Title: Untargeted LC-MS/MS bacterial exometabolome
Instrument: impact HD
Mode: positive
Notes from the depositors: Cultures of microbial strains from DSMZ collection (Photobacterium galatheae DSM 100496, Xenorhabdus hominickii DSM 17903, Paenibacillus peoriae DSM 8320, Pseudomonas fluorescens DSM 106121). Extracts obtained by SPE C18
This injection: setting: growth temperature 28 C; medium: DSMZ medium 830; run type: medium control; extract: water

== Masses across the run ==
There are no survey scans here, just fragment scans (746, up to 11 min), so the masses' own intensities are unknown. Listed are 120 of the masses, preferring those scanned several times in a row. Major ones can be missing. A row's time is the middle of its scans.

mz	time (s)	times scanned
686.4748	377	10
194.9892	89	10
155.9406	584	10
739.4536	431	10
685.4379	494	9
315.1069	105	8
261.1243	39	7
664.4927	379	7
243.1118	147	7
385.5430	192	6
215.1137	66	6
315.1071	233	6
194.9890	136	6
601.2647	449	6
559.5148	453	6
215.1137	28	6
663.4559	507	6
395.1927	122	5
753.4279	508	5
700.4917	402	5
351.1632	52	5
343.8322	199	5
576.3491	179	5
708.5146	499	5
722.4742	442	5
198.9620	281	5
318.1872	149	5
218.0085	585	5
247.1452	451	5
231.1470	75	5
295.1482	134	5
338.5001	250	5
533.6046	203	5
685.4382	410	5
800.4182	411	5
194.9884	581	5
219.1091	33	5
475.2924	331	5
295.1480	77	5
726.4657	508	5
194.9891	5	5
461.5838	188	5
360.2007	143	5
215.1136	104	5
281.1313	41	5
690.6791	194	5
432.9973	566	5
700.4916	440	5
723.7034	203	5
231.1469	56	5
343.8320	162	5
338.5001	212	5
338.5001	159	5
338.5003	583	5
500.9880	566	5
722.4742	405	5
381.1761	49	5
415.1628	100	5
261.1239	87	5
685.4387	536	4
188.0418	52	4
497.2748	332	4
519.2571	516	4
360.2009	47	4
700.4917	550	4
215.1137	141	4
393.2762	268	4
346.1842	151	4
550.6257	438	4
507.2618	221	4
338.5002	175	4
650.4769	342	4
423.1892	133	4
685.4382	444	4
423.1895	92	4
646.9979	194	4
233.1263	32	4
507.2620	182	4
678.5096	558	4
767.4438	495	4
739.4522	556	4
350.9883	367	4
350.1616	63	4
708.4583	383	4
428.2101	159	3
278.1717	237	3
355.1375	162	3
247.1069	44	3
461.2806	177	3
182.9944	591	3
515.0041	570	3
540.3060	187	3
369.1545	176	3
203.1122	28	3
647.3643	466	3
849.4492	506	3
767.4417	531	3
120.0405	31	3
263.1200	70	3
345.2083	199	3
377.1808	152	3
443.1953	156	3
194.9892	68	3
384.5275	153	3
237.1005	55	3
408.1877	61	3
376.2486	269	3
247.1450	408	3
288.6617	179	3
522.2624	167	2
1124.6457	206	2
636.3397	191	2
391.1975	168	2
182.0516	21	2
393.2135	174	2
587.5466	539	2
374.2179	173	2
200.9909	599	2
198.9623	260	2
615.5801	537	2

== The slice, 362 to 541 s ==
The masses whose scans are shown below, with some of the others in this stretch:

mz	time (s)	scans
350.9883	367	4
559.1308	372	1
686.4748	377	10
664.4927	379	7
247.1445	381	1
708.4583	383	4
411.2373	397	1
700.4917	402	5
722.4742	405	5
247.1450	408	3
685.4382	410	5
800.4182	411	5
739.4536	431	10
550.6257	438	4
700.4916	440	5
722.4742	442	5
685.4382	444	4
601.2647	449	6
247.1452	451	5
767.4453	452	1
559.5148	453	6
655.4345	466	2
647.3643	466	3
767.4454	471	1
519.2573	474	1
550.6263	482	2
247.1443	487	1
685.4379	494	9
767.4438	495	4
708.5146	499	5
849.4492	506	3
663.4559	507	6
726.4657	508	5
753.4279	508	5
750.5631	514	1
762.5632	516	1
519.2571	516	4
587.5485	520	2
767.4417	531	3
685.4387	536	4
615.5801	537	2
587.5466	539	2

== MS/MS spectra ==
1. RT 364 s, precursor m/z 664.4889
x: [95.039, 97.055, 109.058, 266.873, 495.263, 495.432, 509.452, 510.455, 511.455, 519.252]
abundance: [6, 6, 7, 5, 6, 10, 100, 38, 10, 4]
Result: C35H71NO8P+; most likely C35H70NO8P as [M+H]+. No structure assigned. Estimated probability 0.92.
Structure candidates for C35H70NO8P [M+H]+, most likely first: CCCCCCCCCCCCCCC(=O)OCC(COP(=O)(O)OCCNC)OC(=O)CCCCCCCCCCCCC, p=0.24; CCCCCCCCCCCCCCC(=O)OC(COC(=O)CCCCCCCCCCCCC)COP(=O)(O)OCCNC, p=0.23; not listed, p=0.53

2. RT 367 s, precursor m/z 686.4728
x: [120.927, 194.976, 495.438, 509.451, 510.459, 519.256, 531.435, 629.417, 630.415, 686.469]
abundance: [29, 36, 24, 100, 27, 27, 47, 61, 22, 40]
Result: Appears at about the same time as scan 1, and together they fit one molecule, C35H70NO8P, as [M+H]+ there and [M+Na]+ here. The ion is then C35H70NNaO8P+.
Peak assignments: 629.417 C32H63NaO8P+ (loss of C3H7N); 630.415 C31H62NNaO8P+ (loss of C4H8); 686.469 C35H70NNaO8P+ (precursor)

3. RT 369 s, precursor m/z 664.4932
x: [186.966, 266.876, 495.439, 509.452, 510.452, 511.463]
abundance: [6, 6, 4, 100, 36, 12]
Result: C35H71NO8P+; most likely C35H70NO8P as [M+H]+. No structure assigned. Estimated probability 0.93. Class: Glycerophospholipids.
Peak assignments: 495.439 C31H59O4+
Structure candidates for C35H70NO8P [M+H]+, most likely first: CCCCCCCCCCCCCCC(=O)OCC(COP(=O)(O)OCCNC)OC(=O)CCCCCCCCCCCCC, p=0.24; CCCCCCCCCCCCCCC(=O)OC(COC(=O)CCCCCCCCCCCCC)COP(=O)(O)OCCNC, p=0.23; not listed, p=0.53

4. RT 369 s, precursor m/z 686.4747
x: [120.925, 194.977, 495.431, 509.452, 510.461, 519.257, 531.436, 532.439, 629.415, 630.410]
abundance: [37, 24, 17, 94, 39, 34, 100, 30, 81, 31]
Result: Appears at about the same time as scan 1, and the two masses fit one molecule, C35H70NO8P, as [M+H]+ there and [M+Na]+ here. That would make the ion C35H70NNaO8P+.
Peak assignments: 629.415 C32H63NaO8P+ (loss of C3H7N); 630.410 C31H62NNaO8P+ (loss of C4H8)

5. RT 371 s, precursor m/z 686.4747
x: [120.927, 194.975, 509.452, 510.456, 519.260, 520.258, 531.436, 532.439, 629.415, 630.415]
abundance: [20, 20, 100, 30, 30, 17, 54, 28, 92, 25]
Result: Elutes with scan 1, and together they fit one molecule, C35H70NO8P, as [M+H]+ there and [M+Na]+ here. So this ion is probably C35H70NNaO8P+.
Peak assignments: 532.439 C33H58NO4+; 629.415 C32H63NaO8P+ (loss of C3H7N)

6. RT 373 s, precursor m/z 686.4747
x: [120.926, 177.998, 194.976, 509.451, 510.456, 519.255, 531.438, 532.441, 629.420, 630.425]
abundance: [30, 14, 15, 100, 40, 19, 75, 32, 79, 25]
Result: Appears at about the same time as scan 1, and together they fit one molecule, C35H70NO8P, as [M+H]+ there and [M+Na]+ here. The ion is then C35H70NNaO8P+.
Peak assignments: 629.420 C32H63NaO8P+ (loss of C3H7N)

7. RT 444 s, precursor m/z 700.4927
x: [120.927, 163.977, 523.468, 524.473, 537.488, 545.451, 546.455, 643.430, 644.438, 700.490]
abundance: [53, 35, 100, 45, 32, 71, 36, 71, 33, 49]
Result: C36H72NNaO8P+; most likely C36H72NO8P as [M+Na]+. No structure assigned. Estimated probability 0.88. Class: Glycerophospholipids.
Peak assignments: 546.455 C34H60NO4+; 643.430 C33H65NaO8P+ (loss of C3H7N); 700.490 C36H72NNaO8P+ (precursor)

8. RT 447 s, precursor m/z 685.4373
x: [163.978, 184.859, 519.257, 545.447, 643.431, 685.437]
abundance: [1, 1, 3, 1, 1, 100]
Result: Composition C42H63NaO4P+; not identified further. This ion alone may not settle the call.

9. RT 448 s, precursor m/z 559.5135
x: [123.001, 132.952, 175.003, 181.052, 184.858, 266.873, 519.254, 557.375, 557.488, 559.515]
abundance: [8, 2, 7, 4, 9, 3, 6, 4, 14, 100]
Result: Reads as inorganic or metal-containing ion. A better scan would help confirm this. Estimated probability 0.78.

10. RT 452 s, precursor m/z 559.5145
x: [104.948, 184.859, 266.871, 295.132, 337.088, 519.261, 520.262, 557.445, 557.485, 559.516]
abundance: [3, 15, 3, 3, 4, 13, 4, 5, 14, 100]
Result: Reads as inorganic or metal-containing ion. Estimated probability 0.80.

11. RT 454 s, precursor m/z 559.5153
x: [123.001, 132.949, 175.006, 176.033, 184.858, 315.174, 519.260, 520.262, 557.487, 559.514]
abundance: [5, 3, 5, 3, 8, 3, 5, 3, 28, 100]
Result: Reads as inorganic or metal-containing ion. A better scan would help confirm this. Estimated probability 0.78.

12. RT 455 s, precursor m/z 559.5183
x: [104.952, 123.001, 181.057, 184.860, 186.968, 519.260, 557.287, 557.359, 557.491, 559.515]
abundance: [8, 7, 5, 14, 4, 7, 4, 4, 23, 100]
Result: Reads as inorganic or metal-containing ion. A better scan would help confirm this. Estimated probability 0.77.

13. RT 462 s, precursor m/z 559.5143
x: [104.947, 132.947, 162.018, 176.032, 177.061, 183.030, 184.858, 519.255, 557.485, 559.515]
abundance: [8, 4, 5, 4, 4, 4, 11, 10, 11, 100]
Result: Reads as inorganic or metal-containing ion. A better scan would help confirm this. Estimated probability 0.77.

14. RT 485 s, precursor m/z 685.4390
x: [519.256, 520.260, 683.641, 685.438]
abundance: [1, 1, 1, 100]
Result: Best ion formula, uncertain: C42H63NaO4P+. This ion alone may not settle the call.

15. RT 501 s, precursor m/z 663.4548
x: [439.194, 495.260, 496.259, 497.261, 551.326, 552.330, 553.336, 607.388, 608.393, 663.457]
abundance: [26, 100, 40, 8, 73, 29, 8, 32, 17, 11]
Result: Best ion formula, uncertain: C42H64O4P+. This ion alone may not settle the call. Some main peaks are unassigned, so the spectrum may be mixed.

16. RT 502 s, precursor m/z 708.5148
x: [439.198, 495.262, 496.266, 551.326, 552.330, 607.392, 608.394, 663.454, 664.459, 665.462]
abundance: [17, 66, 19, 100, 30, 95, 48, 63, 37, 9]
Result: Precursor loses C2H7N to 663.454. Tentative formulas, best first: C37H75NO9P+, score 0.11.

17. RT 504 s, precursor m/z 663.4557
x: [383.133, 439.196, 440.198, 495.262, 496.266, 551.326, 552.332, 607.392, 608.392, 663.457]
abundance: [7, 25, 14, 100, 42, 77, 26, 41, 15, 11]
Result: [M+H]+ of C42H63O4P, probably Tris(2,4-di-tert-butylphenyl)phosphate, CC(C)(C)c1ccc(OP(=O)(Oc2ccc(C(C)(C)C)cc2C(C)(C)C)Oc2ccc(C(C)(C)C)cc2C(C)(C)C)c(C(C)(C)C)c1. Estimated probability 0.84. Class: Organic phosphoric acids and derivatives.
Peak assignments: 495.262 C30H40O4P+; 551.326 C34H48O4P+; 607.392 C38H56O4P+ (loss of C4H8); 663.457 C42H64O4P+ (precursor)
Structure candidates for C42H63O4P [M+H]+, most likely first: Tris(2,4-di-tert-butylphenyl)phosphate, CC(C)(C)c1ccc(OP(=O)(Oc2ccc(C(C)(C)C)cc2C(C)(C)C)Oc2ccc(C(C)(C)C)cc2C(C)(C)C)c(C(C)(C)C)c1, p=0.84; not listed, p=0.16

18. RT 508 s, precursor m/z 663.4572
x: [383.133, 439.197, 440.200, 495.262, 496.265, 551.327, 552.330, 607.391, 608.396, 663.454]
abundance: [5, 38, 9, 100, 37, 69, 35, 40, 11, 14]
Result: [M+H]+ of C42H63O4P, probably Tris(2,4-di-tert-butylphenyl)phosphate, CC(C)(C)c1ccc(OP(=O)(Oc2ccc(C(C)(C)C)cc2C(C)(C)C)Oc2ccc(C(C)(C)C)cc2C(C)(C)C)c(C(C)(C)C)c1. Estimated probability 0.84. Class: Organic phosphoric acids and derivatives.
Peak assignments: 495.262 C30H40O4P+; 551.327 C34H48O4P+; 607.391 C38H56O4P+ (loss of C4H8); 663.454 C42H64O4P+ (precursor)
Structure candidates for C42H63O4P [M+H]+, most likely first: Tris(2,4-di-tert-butylphenyl)phosphate, CC(C)(C)c1ccc(OP(=O)(Oc2ccc(C(C)(C)C)cc2C(C)(C)C)Oc2ccc(C(C)(C)C)cc2C(C)(C)C)c(C(C)(C)C)c1, p=0.84; not listed, p=0.16

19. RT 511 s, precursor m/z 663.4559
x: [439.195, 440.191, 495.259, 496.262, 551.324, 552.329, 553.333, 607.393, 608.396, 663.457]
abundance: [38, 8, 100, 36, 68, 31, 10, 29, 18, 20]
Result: [M+H]+ of C42H63O4P, probably Tris(2,4-di-tert-butylphenyl)phosphate, CC(C)(C)c1ccc(OP(=O)(Oc2ccc(C(C)(C)C)cc2C(C)(C)C)Oc2ccc(C(C)(C)C)cc2C(C)(C)C)c(C(C)(C)C)c1. Some main peaks are unassigned, so the spectrum may be mixed.

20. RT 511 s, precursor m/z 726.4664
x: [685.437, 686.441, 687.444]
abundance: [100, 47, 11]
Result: Tentative formulas, best first: C35H68NO14+, score 0.09.

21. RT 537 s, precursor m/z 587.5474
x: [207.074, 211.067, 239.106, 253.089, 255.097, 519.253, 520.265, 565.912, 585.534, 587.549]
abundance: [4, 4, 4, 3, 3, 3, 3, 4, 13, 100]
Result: Reads as inorganic or metal-containing ion. A better scan would help confirm this. Estimated probability 0.76.

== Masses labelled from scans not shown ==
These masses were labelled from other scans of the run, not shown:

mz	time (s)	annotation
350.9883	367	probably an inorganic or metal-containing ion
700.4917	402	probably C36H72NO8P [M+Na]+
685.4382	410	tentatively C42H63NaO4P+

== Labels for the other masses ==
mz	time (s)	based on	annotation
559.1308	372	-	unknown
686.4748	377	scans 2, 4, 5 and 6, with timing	probably [M+Na]+ of the molecule that gives 664.4927 (C35H70NO8P)
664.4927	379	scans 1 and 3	probably C35H70NO8P [M+H]+
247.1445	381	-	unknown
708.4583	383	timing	probably [M+2Na-H]+ of the molecule that gives 664.4927 (C35H70NO8P)
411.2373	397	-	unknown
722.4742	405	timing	probably [M+2Na-H]+ of the molecule that gives 700.4917 (C36H72NO8P)
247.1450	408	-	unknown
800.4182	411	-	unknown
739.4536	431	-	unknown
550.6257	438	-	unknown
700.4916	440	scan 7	probably C36H72NO8P [M+Na]+
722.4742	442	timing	probably [M+2Na-H]+ of the molecule that gives 700.4916 (C36H72NO8P)
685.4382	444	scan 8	probably C42H63NaO4P+
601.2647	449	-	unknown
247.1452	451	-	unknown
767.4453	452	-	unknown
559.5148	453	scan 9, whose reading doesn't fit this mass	unknown
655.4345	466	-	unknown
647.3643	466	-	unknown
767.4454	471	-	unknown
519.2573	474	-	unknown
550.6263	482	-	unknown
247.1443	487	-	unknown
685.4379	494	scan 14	tentatively C42H63NaO4P+
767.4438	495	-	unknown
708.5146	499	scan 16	unknown
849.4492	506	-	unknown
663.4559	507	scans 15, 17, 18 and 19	likely Tris(2,4-di-tert-butylphenyl)phosphate, C42H63O4P [M+H]+, usually a lab contaminant
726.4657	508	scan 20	unknown
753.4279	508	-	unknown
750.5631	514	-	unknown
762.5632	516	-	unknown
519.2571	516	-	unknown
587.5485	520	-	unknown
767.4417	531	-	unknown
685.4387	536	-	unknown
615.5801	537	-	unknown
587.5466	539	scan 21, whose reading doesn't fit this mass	unknown

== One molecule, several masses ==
- At 379 s, 3 masses probably come from one molecule, C35H70NO8P: 664.4927 [M+H]+, 686.4748 [M+Na]+ and 708.4583 [M+2Na-H]+.
- At 402 s, 2 masses probably come from one molecule, C36H72NO8P: 700.4917 [M+Na]+ and 722.4742 [M+2Na-H]+.
- At 440 s, 2 masses probably come from one molecule, C36H72NO8P: 700.4916 [M+Na]+ and 722.4742 [M+2Na-H]+.